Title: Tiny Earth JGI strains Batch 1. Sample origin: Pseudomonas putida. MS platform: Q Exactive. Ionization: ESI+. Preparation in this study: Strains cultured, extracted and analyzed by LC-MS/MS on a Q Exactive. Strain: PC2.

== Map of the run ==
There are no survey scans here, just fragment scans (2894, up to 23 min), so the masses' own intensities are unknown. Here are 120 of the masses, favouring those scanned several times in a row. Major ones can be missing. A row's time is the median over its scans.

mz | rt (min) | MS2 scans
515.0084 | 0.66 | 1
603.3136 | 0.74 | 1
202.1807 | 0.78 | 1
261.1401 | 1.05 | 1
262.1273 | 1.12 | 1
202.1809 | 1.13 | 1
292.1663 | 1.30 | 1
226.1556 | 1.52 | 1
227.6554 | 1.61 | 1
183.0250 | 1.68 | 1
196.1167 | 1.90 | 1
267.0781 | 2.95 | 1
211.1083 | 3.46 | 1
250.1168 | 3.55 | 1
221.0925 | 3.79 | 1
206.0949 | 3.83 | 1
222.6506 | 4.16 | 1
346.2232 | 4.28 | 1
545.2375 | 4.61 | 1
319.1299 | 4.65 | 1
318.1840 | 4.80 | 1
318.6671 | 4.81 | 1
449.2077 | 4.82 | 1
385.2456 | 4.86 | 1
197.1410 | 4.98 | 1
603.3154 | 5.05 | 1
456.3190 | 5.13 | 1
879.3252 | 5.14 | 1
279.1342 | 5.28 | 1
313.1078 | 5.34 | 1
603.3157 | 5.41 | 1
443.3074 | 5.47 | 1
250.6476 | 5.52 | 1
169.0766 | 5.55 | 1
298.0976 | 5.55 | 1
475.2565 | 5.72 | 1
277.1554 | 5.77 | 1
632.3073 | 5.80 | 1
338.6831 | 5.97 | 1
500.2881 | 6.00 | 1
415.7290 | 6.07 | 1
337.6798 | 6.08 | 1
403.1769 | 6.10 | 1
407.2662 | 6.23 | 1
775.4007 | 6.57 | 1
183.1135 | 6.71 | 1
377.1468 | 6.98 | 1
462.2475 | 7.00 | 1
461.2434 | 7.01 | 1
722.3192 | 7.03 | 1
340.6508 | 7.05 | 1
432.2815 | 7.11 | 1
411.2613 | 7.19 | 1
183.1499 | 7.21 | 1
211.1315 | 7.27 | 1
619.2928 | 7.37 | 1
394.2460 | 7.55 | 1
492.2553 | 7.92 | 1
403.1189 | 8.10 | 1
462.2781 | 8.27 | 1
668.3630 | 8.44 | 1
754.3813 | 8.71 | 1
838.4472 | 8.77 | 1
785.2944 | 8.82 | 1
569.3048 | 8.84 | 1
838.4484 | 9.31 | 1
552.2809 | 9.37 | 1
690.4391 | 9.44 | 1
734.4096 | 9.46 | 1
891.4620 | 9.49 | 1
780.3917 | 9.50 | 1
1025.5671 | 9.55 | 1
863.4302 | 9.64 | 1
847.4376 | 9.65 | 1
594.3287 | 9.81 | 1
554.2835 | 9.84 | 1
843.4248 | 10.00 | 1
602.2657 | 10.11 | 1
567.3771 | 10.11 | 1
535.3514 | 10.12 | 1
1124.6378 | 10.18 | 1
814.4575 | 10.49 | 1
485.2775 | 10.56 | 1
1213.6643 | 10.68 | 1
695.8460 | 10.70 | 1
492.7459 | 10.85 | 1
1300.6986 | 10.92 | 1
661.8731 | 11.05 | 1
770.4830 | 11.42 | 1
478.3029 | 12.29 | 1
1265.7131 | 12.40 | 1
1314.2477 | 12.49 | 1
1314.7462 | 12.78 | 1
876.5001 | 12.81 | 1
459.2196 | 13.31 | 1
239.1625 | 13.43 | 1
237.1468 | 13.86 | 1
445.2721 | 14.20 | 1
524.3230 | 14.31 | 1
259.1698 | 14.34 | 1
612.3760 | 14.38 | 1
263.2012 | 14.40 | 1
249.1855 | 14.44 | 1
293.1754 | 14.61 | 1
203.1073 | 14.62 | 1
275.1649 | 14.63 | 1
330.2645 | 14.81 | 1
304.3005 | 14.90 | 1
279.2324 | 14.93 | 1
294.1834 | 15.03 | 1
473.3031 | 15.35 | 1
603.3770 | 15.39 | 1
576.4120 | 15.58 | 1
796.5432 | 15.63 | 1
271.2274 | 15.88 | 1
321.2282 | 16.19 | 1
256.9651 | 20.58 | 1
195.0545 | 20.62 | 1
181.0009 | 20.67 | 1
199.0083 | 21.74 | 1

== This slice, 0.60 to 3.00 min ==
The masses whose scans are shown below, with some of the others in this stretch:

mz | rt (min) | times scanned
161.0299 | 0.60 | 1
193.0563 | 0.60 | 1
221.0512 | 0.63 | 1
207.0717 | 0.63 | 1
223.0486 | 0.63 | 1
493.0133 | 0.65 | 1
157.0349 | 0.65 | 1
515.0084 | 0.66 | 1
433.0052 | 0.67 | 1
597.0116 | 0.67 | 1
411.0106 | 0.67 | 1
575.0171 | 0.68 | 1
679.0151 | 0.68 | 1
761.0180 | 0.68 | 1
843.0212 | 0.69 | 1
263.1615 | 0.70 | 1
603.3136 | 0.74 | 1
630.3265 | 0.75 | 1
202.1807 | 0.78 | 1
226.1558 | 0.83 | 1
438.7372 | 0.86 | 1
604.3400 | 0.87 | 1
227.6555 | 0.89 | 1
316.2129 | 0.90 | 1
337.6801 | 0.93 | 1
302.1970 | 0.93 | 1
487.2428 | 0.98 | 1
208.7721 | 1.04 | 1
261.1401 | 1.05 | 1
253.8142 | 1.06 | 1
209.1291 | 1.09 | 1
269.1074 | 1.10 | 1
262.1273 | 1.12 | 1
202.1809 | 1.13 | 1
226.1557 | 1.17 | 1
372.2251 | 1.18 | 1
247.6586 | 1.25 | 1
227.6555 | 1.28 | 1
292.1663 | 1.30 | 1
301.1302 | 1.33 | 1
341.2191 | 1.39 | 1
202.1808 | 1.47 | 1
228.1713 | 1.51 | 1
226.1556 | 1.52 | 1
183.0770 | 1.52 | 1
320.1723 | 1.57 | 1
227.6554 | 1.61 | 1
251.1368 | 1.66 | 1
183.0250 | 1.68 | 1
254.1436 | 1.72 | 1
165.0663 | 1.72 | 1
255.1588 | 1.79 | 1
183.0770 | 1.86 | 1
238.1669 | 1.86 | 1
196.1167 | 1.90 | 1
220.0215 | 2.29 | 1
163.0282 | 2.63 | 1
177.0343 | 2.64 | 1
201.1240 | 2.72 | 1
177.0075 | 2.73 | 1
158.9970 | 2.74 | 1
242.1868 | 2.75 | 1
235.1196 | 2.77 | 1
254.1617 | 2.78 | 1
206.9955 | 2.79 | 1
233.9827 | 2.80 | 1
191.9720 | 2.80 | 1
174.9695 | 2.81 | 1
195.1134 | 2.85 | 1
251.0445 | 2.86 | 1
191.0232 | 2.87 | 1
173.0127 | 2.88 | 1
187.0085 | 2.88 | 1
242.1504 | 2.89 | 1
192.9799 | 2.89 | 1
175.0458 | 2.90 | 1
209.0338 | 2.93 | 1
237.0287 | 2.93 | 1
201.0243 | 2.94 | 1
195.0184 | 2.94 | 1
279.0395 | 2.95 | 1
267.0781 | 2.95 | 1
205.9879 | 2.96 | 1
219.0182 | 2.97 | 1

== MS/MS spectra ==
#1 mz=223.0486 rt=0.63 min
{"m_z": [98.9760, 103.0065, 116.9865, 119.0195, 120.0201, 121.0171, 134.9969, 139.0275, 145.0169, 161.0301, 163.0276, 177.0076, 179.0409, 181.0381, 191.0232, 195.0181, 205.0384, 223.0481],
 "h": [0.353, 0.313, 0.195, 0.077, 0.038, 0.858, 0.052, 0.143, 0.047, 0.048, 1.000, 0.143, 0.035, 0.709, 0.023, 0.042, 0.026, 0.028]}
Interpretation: Candidate ion formulas, none certain: C6H12N2O5P+ 0.17. Losses from the precursor: C2H2O to 181.0381, C2H6O to 177.0076, C2H4O2 to 163.0276.

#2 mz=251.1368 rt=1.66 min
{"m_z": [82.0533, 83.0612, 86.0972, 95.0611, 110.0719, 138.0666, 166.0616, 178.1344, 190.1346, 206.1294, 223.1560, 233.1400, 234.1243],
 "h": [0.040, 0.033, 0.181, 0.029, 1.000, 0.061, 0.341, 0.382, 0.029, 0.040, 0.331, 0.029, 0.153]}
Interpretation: Fragments with one fitting formula: 86.0972 C5H12N+. Often a marker: 86.0972 (leucine or isoleucine immonium); isomers are possible.

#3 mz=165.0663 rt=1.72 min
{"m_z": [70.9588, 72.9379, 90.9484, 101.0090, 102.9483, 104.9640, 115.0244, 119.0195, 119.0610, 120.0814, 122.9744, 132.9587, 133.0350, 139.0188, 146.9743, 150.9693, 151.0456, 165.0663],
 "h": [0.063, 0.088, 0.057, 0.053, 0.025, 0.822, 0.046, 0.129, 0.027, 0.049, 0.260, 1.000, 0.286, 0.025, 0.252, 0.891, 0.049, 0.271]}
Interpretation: Ion formula probably C8H9N2O2+. Some main peaks are unassigned, so the spectrum may be mixed.

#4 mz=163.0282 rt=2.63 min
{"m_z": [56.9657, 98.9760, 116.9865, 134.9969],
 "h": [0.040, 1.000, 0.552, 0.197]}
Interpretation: Reads as inorganic or metal-containing ion.

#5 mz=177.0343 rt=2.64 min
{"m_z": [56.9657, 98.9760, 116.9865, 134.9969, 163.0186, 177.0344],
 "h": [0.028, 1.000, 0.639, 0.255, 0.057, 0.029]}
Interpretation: Probably not a sample metabolite as such: calcium adduct ion, CaC7H9N2O+.

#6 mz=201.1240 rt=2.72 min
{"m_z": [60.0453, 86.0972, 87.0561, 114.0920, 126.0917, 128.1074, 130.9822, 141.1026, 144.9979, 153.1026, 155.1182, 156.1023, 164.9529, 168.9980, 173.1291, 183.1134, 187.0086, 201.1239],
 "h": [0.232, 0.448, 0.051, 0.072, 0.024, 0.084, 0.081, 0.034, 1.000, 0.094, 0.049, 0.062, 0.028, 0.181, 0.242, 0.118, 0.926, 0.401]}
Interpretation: Ion formula probably C9H17N2O3+. This spectrum alone may not be enough to confirm it. Some main peaks are unassigned, so the spectrum may be mixed.

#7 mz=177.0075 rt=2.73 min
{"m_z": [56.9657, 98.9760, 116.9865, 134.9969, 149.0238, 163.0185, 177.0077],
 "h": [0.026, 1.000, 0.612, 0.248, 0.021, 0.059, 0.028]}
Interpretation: Probably not a sample metabolite as such: calcium adduct ion, CaC4H9O5+.

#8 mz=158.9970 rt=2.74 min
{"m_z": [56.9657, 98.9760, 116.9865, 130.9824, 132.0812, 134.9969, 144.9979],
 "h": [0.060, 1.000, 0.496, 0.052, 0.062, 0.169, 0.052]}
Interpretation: Reads as inorganic or metal-containing ion.

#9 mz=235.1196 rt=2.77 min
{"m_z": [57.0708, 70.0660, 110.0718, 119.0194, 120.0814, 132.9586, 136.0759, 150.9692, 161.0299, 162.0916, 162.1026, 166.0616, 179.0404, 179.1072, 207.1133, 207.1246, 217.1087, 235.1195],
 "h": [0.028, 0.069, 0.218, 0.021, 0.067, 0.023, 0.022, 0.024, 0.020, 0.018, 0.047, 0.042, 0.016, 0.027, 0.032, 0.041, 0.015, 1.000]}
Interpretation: [M+H]+ of C11H14N4O2, probably Cyclo(his-pro), O=C1C(Cc2cnc[nH]2)N=C(O)C2CCCN12.
Annotated peaks: m/z 57.0708 C4H9+ loss of C7H6N4O2 | m/z 70.0660 C4H8N+ pyrrolinium (proline/pyrrolidine immonium) | m/z 110.0718 C5H8N3+ histidine immonium | m/z 120.0814 C8H10N+ loss of C3H5N3O2 | m/z 136.0759 C8H10NO+ loss of C3H5N3O | m/z 162.0916 C10H12NO+ loss of CH3N3O | m/z 162.1026 C9H12N3+ loss of C2H3NO2 | m/z 166.0616 C7H8N3O2+ loss of C4H7N | m/z 207.1246 C10H15N4O+ loss of CO | m/z 217.1087 C11H13N4O+ loss of H2O | m/z 235.1195 C11H15N4O2+ precursor
Ranked candidates for C11H14N4O2 [M+H]+: Cyclo(his-pro), O=C1C(Cc2cnc[nH]2)N=C(O)C2CCCN12, p=77% | CC=CC1NC(=O)C(Cc2cnc[nH]2)NC1=O (in silico), p=3% | other, p=20%

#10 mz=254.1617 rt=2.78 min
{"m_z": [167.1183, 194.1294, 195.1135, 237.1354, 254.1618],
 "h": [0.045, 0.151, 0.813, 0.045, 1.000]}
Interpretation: Tentatively Verpacamide A, NC(N)=NCCCC1NC(=O)C2CCCN2C1=O or a related isomer (C11H19N5O2, [M+H]+).
Annotated peaks: m/z 167.1183 C9H15N2O+ loss of C2H5N3O | m/z 194.1294 C10H16N3O+ loss of CH4N2O | m/z 195.1135 C10H15N2O2+ loss of CH5N3 | m/z 237.1354 C11H17N4O2+ loss of NH3 | m/z 254.1618 C11H20N5O2+ precursor

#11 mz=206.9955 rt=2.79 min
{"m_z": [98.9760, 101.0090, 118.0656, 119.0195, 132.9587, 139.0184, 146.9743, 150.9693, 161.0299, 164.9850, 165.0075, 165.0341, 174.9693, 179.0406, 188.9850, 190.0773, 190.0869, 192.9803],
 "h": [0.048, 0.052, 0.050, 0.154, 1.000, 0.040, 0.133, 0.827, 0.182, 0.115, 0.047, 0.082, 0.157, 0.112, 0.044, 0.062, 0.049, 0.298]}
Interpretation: Losses from the precursor: CH4O to 174.9693, C2H2O to 164.9850, C2H4O2 to 146.9743.

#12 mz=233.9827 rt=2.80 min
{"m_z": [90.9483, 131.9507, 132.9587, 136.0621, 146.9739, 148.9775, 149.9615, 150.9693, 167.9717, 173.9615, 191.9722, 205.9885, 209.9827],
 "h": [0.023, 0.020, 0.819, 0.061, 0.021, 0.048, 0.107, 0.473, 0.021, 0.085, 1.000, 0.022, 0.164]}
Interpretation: Reads as inorganic or metal-containing ion.

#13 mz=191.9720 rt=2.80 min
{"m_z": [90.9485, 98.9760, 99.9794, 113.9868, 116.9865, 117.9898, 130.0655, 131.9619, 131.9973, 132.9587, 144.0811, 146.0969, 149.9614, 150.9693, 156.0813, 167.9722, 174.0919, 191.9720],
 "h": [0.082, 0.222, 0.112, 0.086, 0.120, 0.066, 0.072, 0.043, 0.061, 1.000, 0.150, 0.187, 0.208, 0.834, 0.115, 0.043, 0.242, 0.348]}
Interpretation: Probably not a sample metabolite as such: iron adduct ion, FeC4H8O5+.

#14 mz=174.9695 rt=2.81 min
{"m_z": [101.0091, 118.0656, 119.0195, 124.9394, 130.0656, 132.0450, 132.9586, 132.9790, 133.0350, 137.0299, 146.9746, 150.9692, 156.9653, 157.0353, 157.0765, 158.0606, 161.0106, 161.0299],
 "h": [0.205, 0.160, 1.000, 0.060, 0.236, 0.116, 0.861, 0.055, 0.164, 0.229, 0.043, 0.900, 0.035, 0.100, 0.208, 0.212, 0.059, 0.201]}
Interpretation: Probably not a sample metabolite as such: iron adduct ion, FeC4H7O4+.

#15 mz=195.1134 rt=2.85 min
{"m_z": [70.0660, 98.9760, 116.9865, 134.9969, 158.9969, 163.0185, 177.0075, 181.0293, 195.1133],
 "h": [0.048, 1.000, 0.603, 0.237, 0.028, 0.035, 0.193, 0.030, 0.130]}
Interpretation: Ion formula probably C10H15N2O2+. Some main peaks are unassigned, so the spectrum may be mixed.

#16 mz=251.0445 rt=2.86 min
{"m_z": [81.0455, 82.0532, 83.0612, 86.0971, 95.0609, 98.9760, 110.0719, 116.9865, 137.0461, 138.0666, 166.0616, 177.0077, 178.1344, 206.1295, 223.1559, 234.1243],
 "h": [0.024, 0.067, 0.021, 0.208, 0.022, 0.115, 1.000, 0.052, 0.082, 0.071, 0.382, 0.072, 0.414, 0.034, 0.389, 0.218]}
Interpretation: Fragments with one fitting formula: 137.0461 C5H5N4O+, 110.0719 C5H8N3+, 86.0971 C5H12N+. Often a marker: 110.0719 (histidine immonium), 86.0971 (leucine or isoleucine immonium); isomers are possible.

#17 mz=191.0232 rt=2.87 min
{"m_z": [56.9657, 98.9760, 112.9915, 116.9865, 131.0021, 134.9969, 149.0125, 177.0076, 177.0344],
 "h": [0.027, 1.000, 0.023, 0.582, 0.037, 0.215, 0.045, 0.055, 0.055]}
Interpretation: Probably not a sample metabolite as such: calcium adduct ion, CaC5H11O5+.

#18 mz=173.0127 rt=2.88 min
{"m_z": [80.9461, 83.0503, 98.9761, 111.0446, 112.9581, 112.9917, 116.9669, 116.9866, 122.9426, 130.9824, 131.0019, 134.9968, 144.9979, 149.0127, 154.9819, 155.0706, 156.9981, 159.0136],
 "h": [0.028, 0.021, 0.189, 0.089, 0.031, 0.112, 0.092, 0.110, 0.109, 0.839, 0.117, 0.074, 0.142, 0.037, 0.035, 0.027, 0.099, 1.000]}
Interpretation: Losses from the precursor: C2H2O to 131.0019, C2H4O2 to 112.9917.

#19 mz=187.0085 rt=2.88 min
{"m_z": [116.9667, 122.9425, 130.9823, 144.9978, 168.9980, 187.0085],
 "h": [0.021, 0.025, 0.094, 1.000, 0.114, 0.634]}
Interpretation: Reads as inorganic or metal-containing ion. This scan alone may not settle the call.

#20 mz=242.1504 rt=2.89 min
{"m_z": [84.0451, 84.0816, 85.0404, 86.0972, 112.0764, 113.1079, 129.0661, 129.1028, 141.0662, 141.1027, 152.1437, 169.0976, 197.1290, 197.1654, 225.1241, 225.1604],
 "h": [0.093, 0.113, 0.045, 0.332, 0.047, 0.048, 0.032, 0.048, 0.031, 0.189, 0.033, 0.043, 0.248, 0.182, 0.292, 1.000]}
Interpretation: Ion C11H20N3O3+, likely [M+H]+ of C11H19N3O3; structure open.

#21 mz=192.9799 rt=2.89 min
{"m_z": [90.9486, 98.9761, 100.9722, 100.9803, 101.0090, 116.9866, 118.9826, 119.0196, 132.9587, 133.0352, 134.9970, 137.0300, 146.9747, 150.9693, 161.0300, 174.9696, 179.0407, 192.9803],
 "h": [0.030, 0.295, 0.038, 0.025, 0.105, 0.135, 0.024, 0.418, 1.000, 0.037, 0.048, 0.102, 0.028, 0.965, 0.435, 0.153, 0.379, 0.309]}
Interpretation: Probably not a sample metabolite as such: iron adduct ion, FeC4H9O5+.

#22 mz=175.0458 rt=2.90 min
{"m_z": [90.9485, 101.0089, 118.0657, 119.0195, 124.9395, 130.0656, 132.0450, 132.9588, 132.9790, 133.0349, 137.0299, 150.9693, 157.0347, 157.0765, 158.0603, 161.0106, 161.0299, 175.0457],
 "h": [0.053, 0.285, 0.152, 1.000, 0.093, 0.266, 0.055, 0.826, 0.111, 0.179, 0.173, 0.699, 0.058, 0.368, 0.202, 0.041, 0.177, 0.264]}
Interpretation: Reads as inorganic or metal-containing ion. This scan alone may not settle the call.

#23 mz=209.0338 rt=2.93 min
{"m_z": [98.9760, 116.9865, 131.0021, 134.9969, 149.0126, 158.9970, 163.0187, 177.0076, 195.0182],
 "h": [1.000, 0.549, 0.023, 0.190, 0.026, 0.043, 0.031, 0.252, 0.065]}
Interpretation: Probably not a sample metabolite as such: calcium adduct ion, CaC5H13O6+.

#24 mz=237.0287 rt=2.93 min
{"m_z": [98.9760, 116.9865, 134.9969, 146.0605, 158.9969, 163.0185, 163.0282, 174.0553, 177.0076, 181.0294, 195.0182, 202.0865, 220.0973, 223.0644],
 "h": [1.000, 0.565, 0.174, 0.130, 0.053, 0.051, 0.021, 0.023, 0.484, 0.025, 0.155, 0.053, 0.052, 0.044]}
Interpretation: Probably not a sample metabolite as such: calcium adduct ion, CaC7H12NO4Na+.

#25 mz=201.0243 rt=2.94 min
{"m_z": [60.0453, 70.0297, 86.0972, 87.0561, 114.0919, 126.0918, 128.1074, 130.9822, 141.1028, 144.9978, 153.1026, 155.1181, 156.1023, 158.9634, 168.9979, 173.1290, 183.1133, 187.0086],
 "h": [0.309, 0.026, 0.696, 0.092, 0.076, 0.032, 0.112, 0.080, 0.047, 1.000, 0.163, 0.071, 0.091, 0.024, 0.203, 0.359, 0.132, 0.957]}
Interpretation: Losses from the precursor: CH4O to 168.9979.

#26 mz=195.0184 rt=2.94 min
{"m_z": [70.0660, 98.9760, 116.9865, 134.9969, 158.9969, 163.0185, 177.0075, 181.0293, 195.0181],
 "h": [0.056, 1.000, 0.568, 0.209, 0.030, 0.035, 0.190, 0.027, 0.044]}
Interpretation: Probably not a sample metabolite as such: calcium adduct ion, CaC4H11O6+.

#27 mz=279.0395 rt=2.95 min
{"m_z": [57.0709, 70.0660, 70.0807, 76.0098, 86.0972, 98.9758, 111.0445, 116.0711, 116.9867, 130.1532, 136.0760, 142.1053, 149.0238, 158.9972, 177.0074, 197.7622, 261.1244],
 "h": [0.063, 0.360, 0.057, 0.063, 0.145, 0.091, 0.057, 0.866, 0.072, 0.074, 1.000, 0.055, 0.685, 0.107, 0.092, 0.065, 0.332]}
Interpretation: Fragments with one fitting formula: 116.0711 C5H10NO2+, 111.0445 C6H7O2+.

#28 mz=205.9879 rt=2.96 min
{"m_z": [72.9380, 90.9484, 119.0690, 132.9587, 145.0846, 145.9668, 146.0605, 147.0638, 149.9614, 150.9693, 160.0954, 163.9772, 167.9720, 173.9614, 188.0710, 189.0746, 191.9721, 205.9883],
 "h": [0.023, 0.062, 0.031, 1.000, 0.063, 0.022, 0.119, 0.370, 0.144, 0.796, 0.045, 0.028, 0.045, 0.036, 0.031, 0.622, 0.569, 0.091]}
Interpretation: Probably not a sample metabolite as such: iron adduct ion, FeC5H10O5+.

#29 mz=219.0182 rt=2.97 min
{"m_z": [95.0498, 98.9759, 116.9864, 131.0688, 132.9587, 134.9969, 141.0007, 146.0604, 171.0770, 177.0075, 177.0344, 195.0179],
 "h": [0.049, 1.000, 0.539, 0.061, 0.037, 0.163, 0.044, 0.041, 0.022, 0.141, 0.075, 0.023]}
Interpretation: Candidate ion formulas, none certain: C4H13O6P2+ 0.28. Losses from the precursor: C2H2O to 177.0075.

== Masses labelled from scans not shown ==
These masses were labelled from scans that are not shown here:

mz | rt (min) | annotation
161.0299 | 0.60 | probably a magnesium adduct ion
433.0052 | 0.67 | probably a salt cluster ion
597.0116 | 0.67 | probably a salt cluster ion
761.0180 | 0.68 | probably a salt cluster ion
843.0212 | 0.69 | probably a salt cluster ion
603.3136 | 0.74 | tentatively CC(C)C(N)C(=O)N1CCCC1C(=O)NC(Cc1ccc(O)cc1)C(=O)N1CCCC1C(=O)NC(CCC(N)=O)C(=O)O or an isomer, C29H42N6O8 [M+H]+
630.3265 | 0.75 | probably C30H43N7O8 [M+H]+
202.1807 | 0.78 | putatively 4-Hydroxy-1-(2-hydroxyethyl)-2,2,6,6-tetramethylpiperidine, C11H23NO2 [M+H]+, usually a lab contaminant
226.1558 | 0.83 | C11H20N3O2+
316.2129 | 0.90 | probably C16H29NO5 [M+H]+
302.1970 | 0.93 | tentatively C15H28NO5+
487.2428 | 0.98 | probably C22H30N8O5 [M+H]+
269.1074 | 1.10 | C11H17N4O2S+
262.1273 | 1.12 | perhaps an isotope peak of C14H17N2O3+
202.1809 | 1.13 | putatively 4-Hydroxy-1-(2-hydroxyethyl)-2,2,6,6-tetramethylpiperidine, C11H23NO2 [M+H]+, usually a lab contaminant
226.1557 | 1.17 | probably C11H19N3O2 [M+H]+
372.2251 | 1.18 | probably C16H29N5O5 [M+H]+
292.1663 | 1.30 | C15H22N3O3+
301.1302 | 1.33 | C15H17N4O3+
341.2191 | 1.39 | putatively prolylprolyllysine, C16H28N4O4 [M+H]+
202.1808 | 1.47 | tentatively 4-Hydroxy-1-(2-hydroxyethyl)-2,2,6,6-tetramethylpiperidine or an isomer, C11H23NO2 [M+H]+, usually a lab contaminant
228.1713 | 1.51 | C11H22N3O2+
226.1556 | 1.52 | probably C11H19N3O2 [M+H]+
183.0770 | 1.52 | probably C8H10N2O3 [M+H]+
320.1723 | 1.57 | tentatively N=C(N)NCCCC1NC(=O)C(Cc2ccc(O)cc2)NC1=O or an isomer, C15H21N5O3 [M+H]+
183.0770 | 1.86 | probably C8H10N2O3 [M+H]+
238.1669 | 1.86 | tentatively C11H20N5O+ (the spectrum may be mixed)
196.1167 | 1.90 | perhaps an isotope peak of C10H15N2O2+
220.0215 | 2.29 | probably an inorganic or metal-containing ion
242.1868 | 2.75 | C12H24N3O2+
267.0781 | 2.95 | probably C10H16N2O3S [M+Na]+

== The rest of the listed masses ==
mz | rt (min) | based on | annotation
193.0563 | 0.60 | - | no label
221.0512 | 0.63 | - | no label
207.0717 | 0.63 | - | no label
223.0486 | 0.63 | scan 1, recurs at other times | no label (perhaps background, or a peak's tail)
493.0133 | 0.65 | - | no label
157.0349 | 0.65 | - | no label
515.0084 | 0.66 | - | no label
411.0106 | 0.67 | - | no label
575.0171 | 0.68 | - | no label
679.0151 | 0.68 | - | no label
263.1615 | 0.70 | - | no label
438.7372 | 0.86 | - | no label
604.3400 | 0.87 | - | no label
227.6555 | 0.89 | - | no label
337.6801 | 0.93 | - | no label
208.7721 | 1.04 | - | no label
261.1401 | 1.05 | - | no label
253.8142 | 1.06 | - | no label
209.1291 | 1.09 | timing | probably [M+H-NH3]+ of the molecule that gives 226.1557 (C11H19N3O2)
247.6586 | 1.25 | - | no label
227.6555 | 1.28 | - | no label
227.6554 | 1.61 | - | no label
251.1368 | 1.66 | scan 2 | no label
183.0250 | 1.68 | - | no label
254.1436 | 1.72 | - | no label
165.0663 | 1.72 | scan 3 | tentatively C8H9N2O2+ (the spectrum may be mixed)
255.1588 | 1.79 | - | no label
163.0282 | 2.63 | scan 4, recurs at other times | probably an inorganic or metal-containing ion (perhaps background, or a peak's tail)
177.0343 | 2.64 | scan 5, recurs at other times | probably a calcium adduct ion (perhaps background, or a peak's tail)
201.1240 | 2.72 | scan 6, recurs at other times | tentatively C9H17N2O3+ (the spectrum may be mixed) (perhaps background, or a peak's tail)
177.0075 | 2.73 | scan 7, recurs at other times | probably a calcium adduct ion (perhaps background, or a peak's tail)
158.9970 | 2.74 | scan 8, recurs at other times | probably an inorganic or metal-containing ion (perhaps background, or a peak's tail)
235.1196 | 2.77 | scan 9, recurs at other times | likely Cyclo(his-pro), C11H14N4O2 [M+H]+ (perhaps background, or a peak's tail)
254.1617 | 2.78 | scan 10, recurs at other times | tentatively Verpacamide A or an isomer, C11H19N5O2 [M+H]+ (perhaps background, or a peak's tail)
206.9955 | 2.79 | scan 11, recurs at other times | no label (perhaps background, or a peak's tail)
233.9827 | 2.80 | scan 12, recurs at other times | probably an inorganic or metal-containing ion (perhaps background, or a peak's tail)
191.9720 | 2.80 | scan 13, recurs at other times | probably an iron adduct ion (perhaps background, or a peak's tail)
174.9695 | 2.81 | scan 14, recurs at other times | probably an iron adduct ion (perhaps background, or a peak's tail)
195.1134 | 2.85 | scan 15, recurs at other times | tentatively C10H15N2O2+ (the spectrum may be mixed) (perhaps background, or a peak's tail)
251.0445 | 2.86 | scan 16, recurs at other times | no label (perhaps background, or a peak's tail)
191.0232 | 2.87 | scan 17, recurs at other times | probably a calcium adduct ion (perhaps background, or a peak's tail)
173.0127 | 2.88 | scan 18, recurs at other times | no label (perhaps background, or a peak's tail)
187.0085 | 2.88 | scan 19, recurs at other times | probably an inorganic or metal-containing ion (perhaps background, or a peak's tail)
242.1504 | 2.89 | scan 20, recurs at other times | probably C11H19N3O3 [M+H]+ (perhaps background, or a peak's tail)
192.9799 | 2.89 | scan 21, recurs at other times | probably an iron adduct ion (perhaps background, or a peak's tail)
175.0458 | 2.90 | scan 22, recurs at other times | probably an inorganic or metal-containing ion (perhaps background, or a peak's tail)
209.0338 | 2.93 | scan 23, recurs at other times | probably a calcium adduct ion (perhaps background, or a peak's tail)
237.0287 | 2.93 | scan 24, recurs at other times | probably a calcium adduct ion (perhaps background, or a peak's tail)
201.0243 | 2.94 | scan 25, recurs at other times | no label (perhaps background, or a peak's tail)
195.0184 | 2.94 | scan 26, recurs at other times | probably a calcium adduct ion (perhaps background, or a peak's tail)
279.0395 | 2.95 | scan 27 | no label
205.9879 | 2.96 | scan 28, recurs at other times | probably an iron adduct ion (perhaps background, or a peak's tail)
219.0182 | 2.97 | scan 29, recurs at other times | no label (perhaps background, or a peak's tail)

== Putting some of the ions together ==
- At 1.17 min, 2 masses probably come from one molecule, C11H19N3O2: 226.1557 [M+H]+ and 209.1291 [M+H-NH3]+.